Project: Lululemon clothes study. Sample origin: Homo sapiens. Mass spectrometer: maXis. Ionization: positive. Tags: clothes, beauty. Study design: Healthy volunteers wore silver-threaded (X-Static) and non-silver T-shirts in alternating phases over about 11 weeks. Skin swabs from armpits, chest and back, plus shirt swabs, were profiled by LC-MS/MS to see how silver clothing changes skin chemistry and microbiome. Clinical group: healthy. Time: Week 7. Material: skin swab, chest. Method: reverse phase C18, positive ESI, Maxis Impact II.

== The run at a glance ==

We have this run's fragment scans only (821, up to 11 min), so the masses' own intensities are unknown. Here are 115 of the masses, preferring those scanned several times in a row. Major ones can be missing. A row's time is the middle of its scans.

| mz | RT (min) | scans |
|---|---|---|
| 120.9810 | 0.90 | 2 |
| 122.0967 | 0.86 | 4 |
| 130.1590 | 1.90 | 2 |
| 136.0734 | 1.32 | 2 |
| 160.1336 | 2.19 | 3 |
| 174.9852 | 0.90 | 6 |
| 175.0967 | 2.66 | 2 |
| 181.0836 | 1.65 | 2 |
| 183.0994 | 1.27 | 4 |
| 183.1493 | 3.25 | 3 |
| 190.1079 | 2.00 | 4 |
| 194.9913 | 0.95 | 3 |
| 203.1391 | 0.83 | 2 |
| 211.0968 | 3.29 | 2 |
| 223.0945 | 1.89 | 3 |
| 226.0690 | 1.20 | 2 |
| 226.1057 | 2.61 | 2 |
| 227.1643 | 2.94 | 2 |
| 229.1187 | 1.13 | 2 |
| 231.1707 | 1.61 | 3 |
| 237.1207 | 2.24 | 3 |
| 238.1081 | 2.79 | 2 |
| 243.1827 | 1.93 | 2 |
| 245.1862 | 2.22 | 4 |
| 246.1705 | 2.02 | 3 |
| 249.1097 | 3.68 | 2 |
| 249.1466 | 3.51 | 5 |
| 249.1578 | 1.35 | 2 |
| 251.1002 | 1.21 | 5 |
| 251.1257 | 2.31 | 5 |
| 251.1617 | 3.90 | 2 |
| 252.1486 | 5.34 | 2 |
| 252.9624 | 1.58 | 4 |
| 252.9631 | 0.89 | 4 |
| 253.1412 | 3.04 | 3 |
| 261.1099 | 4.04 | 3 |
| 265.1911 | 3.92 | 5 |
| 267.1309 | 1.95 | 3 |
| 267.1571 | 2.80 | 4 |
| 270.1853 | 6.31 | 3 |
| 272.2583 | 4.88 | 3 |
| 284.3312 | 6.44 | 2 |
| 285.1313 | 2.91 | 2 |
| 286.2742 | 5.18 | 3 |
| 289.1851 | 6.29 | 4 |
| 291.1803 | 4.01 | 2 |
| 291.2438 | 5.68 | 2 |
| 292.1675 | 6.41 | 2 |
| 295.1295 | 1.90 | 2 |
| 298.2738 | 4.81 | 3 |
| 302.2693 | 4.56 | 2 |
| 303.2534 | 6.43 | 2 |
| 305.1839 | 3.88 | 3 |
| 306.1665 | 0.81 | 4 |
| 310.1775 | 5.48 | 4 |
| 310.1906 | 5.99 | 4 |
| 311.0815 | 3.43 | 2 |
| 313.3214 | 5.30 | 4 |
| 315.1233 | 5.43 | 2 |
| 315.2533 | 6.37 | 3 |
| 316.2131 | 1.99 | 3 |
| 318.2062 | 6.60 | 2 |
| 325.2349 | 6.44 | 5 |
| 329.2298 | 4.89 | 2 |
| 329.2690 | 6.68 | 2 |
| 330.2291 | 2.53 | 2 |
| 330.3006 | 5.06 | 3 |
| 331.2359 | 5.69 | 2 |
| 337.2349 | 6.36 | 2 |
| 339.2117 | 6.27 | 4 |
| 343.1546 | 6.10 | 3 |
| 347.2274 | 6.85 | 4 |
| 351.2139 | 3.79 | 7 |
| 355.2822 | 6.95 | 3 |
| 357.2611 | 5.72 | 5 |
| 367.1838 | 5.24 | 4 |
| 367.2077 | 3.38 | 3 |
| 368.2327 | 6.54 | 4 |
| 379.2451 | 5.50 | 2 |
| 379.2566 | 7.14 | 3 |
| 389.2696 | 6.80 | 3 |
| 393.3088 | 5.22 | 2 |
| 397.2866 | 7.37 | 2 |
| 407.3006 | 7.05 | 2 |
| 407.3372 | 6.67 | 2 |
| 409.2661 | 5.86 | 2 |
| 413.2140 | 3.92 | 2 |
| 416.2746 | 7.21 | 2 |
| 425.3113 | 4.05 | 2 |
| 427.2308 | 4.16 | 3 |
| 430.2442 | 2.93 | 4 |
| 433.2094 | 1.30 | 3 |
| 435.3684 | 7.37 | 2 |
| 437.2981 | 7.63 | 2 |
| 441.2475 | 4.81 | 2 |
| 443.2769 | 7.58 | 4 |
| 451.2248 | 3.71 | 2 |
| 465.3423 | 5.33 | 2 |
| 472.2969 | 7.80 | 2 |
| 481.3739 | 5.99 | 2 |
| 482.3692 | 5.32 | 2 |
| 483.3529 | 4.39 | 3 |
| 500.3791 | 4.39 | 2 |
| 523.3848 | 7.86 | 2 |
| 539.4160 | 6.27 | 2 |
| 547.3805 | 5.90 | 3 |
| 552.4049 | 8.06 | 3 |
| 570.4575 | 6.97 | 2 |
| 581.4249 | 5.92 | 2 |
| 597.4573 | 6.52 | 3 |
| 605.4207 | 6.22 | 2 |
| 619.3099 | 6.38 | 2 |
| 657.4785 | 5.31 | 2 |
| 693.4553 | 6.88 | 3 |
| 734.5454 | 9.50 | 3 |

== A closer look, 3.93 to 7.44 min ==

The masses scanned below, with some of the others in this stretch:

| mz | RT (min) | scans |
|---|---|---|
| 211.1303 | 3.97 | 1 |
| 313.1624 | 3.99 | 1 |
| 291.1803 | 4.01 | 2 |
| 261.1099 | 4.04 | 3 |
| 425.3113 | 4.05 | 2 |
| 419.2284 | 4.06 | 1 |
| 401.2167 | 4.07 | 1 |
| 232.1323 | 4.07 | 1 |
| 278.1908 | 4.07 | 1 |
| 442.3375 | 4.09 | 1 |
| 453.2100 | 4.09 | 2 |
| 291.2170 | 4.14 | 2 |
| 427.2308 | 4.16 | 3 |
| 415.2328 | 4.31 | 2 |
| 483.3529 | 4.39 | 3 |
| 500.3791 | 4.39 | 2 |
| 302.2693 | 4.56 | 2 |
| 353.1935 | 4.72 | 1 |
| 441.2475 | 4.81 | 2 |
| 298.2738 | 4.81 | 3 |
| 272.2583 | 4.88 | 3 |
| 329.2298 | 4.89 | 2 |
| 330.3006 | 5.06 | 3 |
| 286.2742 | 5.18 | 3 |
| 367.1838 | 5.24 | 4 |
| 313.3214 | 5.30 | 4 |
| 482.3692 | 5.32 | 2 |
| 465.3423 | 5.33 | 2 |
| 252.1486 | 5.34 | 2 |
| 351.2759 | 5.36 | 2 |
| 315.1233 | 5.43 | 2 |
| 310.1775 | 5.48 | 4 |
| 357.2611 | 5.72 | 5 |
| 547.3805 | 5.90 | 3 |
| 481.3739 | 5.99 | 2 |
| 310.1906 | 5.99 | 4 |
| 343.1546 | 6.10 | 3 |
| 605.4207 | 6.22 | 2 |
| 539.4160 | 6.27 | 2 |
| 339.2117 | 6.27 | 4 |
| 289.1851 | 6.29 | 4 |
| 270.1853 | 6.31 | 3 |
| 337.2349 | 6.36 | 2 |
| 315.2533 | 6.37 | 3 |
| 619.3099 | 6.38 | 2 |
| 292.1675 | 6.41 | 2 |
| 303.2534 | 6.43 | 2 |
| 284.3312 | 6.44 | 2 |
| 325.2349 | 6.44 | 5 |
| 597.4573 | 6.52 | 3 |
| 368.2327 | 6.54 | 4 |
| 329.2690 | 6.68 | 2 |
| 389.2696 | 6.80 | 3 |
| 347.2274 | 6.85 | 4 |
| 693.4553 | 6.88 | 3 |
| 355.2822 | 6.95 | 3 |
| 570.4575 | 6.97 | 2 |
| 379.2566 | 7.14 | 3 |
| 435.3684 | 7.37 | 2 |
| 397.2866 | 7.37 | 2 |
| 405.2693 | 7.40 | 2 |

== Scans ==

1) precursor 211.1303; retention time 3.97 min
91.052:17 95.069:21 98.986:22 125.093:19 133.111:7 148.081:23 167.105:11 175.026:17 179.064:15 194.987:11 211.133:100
Best ion formula, uncertain: C12H19O3+. This scan alone may not settle the call.

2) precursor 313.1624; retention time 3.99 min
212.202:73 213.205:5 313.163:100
Ion formula C14H26NaO6+; adduct and structure open. This ion alone may not settle the call.

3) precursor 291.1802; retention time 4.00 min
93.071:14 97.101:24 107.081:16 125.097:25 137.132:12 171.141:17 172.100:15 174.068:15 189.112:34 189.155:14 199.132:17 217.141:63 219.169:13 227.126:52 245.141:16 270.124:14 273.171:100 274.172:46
Best ion formula, uncertain: C14H27O6+.

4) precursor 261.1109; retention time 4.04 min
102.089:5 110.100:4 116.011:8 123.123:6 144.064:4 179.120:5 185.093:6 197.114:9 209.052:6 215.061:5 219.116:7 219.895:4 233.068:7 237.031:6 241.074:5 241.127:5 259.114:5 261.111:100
Best ion formula, uncertain: C13H18NaO4+. This ion alone may not settle the call.

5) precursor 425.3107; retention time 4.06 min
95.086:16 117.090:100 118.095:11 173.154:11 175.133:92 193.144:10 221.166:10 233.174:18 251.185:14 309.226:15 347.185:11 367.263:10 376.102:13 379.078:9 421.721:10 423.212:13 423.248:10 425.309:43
Likely PPG (7), CC(O)COC(C)COC(C)COC(C)COC(C)COC(C)COC(C)CO (C21H44O8, [M+H]+). (p = 0.85). Likely class: Organooxygen compounds.
Peak formulas, by exact mass:
m/z 425.309 C21H45O8+ (precursor)
m/z 309.226 C15H33O6+ loss of C6H12O2
m/z 251.185 C12H27O5+ loss of C9H18O3
m/z 233.174 C12H25O4+ loss of C9H20O4
m/z 193.144 C9H21O4+
m/z 175.133 C9H19O3+
m/z 173.154 C10H21O2+
m/z 117.090 C6H13O2+
m/z 95.086 C7H11+
Possible structures for C21H44O8 [M+H]+ (probability):
PPG (7), CC(O)COC(C)COC(C)COC(C)COC(C)COC(C)COC(C)CO, p=0.85
none of these, p=0.15

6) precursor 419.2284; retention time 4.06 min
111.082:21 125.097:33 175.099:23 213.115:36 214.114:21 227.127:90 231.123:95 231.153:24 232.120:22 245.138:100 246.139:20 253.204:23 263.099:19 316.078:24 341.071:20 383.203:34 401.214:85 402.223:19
Best ion formula, uncertain: C20H35O9+. This scan alone may not settle the call.

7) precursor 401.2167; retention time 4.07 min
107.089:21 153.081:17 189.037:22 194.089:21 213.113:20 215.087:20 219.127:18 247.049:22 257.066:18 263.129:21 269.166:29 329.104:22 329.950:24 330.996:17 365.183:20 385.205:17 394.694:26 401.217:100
Best ion formula, uncertain: C20H33O8+. This ion alone may not settle the call. Much of the strong signal is not assigned to this ion.

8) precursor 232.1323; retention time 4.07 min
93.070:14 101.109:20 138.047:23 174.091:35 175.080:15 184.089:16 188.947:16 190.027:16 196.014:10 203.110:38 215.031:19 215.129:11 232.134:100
Ion formula C14H18NO2+; adduct and structure open. This scan alone may not settle the call.

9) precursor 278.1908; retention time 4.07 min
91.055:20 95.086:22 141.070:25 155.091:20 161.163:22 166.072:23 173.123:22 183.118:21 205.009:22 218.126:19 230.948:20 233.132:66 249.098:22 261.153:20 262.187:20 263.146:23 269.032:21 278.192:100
Best ion formula, uncertain: C20H24N+. Much of the strong signal is not assigned to this ion.

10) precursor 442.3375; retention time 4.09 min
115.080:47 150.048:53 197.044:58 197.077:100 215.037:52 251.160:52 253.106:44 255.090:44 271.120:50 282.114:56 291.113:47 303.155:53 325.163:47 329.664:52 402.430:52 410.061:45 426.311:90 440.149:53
Comes out with scan 5, and the two masses fit one molecule, C21H44O8, as [M+H]+ there and [M+NH4]+ here. The ion is then C21H48NO8+.

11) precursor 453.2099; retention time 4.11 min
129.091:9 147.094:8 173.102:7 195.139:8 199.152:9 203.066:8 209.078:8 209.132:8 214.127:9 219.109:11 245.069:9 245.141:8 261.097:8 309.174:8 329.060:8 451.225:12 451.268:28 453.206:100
Best ion formula, uncertain: C21H34NaO9+. This ion alone may not settle the call.

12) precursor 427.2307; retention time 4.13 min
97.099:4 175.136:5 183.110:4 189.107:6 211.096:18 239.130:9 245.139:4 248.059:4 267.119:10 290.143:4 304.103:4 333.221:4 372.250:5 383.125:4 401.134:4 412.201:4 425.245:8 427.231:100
Ion formula C20H36NaO8+; adduct and structure open. This ion alone may not settle the call.

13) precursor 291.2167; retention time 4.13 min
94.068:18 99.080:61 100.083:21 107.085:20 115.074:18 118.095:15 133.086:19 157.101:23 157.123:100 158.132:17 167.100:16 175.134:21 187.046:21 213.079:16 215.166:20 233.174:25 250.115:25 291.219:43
C15H31O5+; most likely C15H30O5 as [M+H]+. No structure assigned. This scan alone may not settle the call. (p = 0.82).
Peak formulas, by exact mass:
m/z 291.219 C15H31O5+ (precursor)
m/z 233.174 C12H25O4+ loss of C3H6O
m/z 215.166 C12H23O3+ loss of C3H8O2
m/z 175.134 C9H19O3+ loss of C6H12O2
m/z 157.123 C9H17O2+ loss of C6H14O3
m/z 157.101 C12H13+
m/z 133.086 C6H13O3+ loss of C9H18O2
m/z 115.074 C6H11O2+ loss of C9H20O3
m/z 107.085 C8H11+
m/z 99.080 C6H11O+ loss of C9H20O4
Possible structures for C15H30O5 [M+H]+ (probability):
C=CCOCC(C)OCC(C)OCC(C)OCC(C)O, p=0.26
C=CCOCC(CC)(CO)COCC(CC)(CO)CO, p=0.19
none of these, p=0.55

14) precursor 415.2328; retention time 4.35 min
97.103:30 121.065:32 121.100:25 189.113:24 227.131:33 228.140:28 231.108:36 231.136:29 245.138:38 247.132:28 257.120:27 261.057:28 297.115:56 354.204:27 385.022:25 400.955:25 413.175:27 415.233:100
Best ion formula, uncertain: C21H35O8+. This scan alone may not settle the call.

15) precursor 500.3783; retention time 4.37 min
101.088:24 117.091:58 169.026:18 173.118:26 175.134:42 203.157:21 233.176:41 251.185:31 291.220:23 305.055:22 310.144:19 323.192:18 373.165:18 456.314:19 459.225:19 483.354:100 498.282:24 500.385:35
[M+NH4]+ of C24H50O9; best candidate, uncertain: PPG (8), CC(O)COC(C)COC(C)COC(C)COC(C)COC(C)COC(C)COC(C)CO. Much of the strong signal is not assigned to this ion.

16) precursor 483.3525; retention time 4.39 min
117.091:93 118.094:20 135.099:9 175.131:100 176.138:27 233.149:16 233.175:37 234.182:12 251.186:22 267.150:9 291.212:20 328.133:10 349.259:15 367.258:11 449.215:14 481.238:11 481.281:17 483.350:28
Elutes with scan 15, and together they fit one molecule, C24H50O9, as [M+NH4]+ there and [M+H]+ here. Likely PPG (8), CC(O)COC(C)COC(C)COC(C)COC(C)COC(C)COC(C)COC(C)CO (C24H50O9, [M+H]+). (p = 0.85). Likely class: Organooxygen compounds.
Peak formulas, by exact mass:
m/z 483.350 C24H51O9+ (precursor)
m/z 349.259 C18H37O6+ loss of C6H14O3
m/z 251.186 C12H27O5+
m/z 233.175 C12H25O4+
m/z 175.131 C9H19O3+
m/z 117.091 C6H13O2+
Possible structures for C24H50O9 [M+H]+ (probability):
PPG (8), CC(O)COC(C)COC(C)COC(C)COC(C)COC(C)COC(C)COC(C)CO, p=0.85
CC(O)COC(C)COC(C)COC(C)COCC(C)OCC(C)OCC(C)OCC(C)O, p=0.04
none of these, p=0.11

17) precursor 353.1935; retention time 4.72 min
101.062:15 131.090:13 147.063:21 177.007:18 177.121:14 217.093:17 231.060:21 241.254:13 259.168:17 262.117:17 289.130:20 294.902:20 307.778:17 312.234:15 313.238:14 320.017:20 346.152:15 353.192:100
By mass alone: 101.062 C5H9O2+. Formula: undetermined. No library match.

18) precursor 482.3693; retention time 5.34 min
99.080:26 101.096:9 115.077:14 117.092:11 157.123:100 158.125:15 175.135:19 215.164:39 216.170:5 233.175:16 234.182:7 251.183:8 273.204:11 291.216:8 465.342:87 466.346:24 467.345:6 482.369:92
C24H52NO8+; most likely C24H48O8 as [M+NH4]+. No structure assigned. (p = 0.96).
Peak formulas, by exact mass:
m/z 482.369 C24H52NO8+ (precursor)
m/z 465.342 C24H49O8+ loss of NH3
m/z 291.216 C15H31O5+ loss of C9H21NO3
m/z 251.183 C12H27O5+
m/z 233.175 C12H25O4+
m/z 215.164 C12H23O3+
m/z 175.135 C9H19O3+
m/z 157.123 C9H17O2+
m/z 117.092 C6H13O2+
m/z 115.077 C6H11O2+
m/z 101.096 C6H13O+
m/z 99.080 C6H11O+
Possible structures for C24H48O8 [M+NH4]+ (probability):
CCC(C)(C)C(=O)OCCCOCCCOCCCOCCCOCCCOCCCO, p=0.10
C=CCOCC(C)OCC(C)OCC(C)OCC(C)OCC(C)OCC(C)OCC(C)O (in silico), p=0.09
none of these, p=0.81

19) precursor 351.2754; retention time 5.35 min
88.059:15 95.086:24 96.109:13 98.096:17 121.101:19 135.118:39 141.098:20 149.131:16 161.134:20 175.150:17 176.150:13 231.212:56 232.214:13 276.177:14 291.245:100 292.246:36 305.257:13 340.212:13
By mass alone: 135.118 C10H15+, 98.096 C6H12N+. Formula: undetermined. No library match.

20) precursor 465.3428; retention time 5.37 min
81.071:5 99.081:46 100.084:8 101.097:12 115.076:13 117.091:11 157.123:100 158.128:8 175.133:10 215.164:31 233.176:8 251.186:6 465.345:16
Elutes with scan 18, and together they fit one molecule, C24H48O8, as [M+NH4]+ there and [M+H]+ here. The ion is then C24H49O8+.
Peak formulas, by exact mass:
m/z 465.345 C24H49O8+ (precursor)
m/z 251.186 C12H27O5+
m/z 233.176 C12H25O4+
m/z 215.164 C12H23O3+
m/z 175.133 C9H19O3+
m/z 157.123 C9H17O2+
m/z 117.091 C6H13O2+
m/z 115.076 C6H11O2+
m/z 101.097 C6H13O+
m/z 99.081 C6H11O+
m/z 81.071 C6H9+

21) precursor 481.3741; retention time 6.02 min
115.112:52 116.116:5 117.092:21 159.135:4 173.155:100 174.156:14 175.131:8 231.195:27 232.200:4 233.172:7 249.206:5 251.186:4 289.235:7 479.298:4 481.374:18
Ion formula C25H53O8+; adduct and structure open. (p = 1.00). Likely class: Organooxygen compounds.
Peak formulas, by exact mass:
m/z 481.374 C25H53O8+ (precursor)
m/z 289.235 C16H33O4+ loss of C9H20O4
m/z 251.186 C12H27O5+
m/z 249.206 C13H29O4+
m/z 233.172 C12H25O4+
m/z 231.195 C13H27O3+
m/z 173.155 C10H21O2+
m/z 117.092 C6H13O2+
m/z 115.112 C7H15O+

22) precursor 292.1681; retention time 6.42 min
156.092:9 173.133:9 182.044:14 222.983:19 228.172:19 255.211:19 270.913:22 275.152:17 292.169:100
Best ion formula, uncertain: C18H23NNaO+. This ion alone may not settle the call.

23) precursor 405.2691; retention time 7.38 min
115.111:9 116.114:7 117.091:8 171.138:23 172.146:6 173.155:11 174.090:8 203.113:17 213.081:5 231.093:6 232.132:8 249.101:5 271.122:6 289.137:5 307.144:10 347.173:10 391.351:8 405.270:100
Tentative formulas, best first: C18H37N4O6+, score 0.14. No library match.

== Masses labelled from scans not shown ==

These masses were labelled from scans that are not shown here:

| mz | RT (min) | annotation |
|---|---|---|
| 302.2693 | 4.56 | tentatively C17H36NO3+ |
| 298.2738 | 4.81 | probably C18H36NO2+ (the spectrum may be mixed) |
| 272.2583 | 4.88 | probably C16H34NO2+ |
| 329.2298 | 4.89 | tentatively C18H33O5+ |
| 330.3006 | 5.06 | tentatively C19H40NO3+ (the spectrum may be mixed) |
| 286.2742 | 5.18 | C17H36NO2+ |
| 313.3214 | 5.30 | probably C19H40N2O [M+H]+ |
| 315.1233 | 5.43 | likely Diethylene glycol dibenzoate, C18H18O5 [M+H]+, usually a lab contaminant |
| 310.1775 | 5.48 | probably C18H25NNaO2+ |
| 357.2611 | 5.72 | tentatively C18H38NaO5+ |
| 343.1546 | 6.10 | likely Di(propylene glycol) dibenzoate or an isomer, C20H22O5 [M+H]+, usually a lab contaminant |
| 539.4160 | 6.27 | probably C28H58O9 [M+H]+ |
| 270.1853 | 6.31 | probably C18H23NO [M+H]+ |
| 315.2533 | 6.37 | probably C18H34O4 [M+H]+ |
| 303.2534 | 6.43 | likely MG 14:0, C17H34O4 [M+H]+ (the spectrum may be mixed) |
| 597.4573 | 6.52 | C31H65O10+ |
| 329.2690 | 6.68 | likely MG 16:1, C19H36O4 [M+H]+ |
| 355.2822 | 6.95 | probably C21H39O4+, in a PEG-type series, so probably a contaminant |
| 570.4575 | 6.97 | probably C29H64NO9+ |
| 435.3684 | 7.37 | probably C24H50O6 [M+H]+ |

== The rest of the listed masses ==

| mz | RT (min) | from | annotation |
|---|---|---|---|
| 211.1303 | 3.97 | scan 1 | tentatively C12H19O3+ |
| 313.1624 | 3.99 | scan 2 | probably C14H26NaO6+ |
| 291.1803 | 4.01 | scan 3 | tentatively C14H27O6+ |
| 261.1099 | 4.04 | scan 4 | tentatively C13H18NaO4+ |
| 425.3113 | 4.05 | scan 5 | likely PPG (7), C21H44O8 [M+H]+, usually a lab contaminant |
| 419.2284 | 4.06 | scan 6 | tentatively C20H35O9+ |
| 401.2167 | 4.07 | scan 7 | tentatively C20H33O8+ (the spectrum may be mixed) |
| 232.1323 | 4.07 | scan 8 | probably C14H18NO2+ |
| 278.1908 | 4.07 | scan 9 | tentatively C20H24N+ (the spectrum may be mixed) |
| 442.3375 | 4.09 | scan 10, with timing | probably [M+NH4]+ of the molecule that gives 425.3113 (likely PPG (7)), usually a lab contaminant |
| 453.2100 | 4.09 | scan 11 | tentatively C21H34NaO9+ |
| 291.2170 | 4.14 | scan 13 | probably C15H30O5 [M+H]+ |
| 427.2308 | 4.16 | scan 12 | probably C20H36NaO8+ |
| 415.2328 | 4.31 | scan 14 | tentatively C21H35O8+ |
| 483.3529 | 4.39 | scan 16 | likely PPG (8), C24H50O9 [M+H]+, usually a lab contaminant |
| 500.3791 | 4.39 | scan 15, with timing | probably [M+NH4]+ of the molecule that gives 483.3529 (likely PPG (8)), usually a lab contaminant |
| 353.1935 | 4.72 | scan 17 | no label |
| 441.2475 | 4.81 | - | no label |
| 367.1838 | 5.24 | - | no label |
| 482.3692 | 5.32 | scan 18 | probably C24H48O8 [M+NH4]+ |
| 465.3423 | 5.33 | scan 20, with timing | probably [M+H]+ of the molecule that gives 482.3692 (C24H48O8) |
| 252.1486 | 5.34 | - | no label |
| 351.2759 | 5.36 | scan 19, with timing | probably [M+K]+ of the molecule that gives 313.3214 (C19H40N2O) |
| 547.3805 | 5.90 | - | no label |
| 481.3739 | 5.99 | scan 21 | C25H53O8+ |
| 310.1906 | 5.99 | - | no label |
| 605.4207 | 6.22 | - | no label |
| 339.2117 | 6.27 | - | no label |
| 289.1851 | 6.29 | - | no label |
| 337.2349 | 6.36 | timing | probably [M+Na]+ of the molecule that gives 315.2533 (C18H34O4) |
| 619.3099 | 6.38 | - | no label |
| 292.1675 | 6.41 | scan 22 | tentatively C18H23NNaO+ |
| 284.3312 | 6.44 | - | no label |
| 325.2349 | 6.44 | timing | probably [M+Na]+ of the molecule that gives 303.2534 (likely MG 14:0) |
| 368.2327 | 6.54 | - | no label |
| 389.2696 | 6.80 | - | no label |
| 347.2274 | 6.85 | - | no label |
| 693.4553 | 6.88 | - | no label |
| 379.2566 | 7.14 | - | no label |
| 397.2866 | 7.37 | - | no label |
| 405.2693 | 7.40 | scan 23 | no label |

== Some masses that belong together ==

- At 4.05 min, 2 masses probably come from one molecule, likely PPG (7) (C21H44O8), usually a lab contaminant: 425.3113 [M+H]+ and 442.3375 [M+NH4]+.
- At 4.39 min, 2 masses probably come from one molecule, likely PPG (8) (C24H50O9), usually a lab contaminant: 483.3529 [M+H]+ and 500.3791 [M+NH4]+.
- At 5.30 min, 2 masses probably come from one molecule, C19H40N2O: 313.3214 [M+H]+ and 351.2759 [M+K]+.
- At 5.32 min, 2 masses probably come from one molecule, C24H48O8: 482.3692 [M+NH4]+ and 465.3423 [M+H]+.
- At 6.37 min, 2 masses probably come from one molecule, C18H34O4: 315.2533 [M+H]+ and 337.2349 [M+Na]+.
- At 6.43 min, 2 masses probably come from one molecule, likely MG 14:0 (C17H34O4): 303.2534 [M+H]+ and 325.2349 [M+Na]+.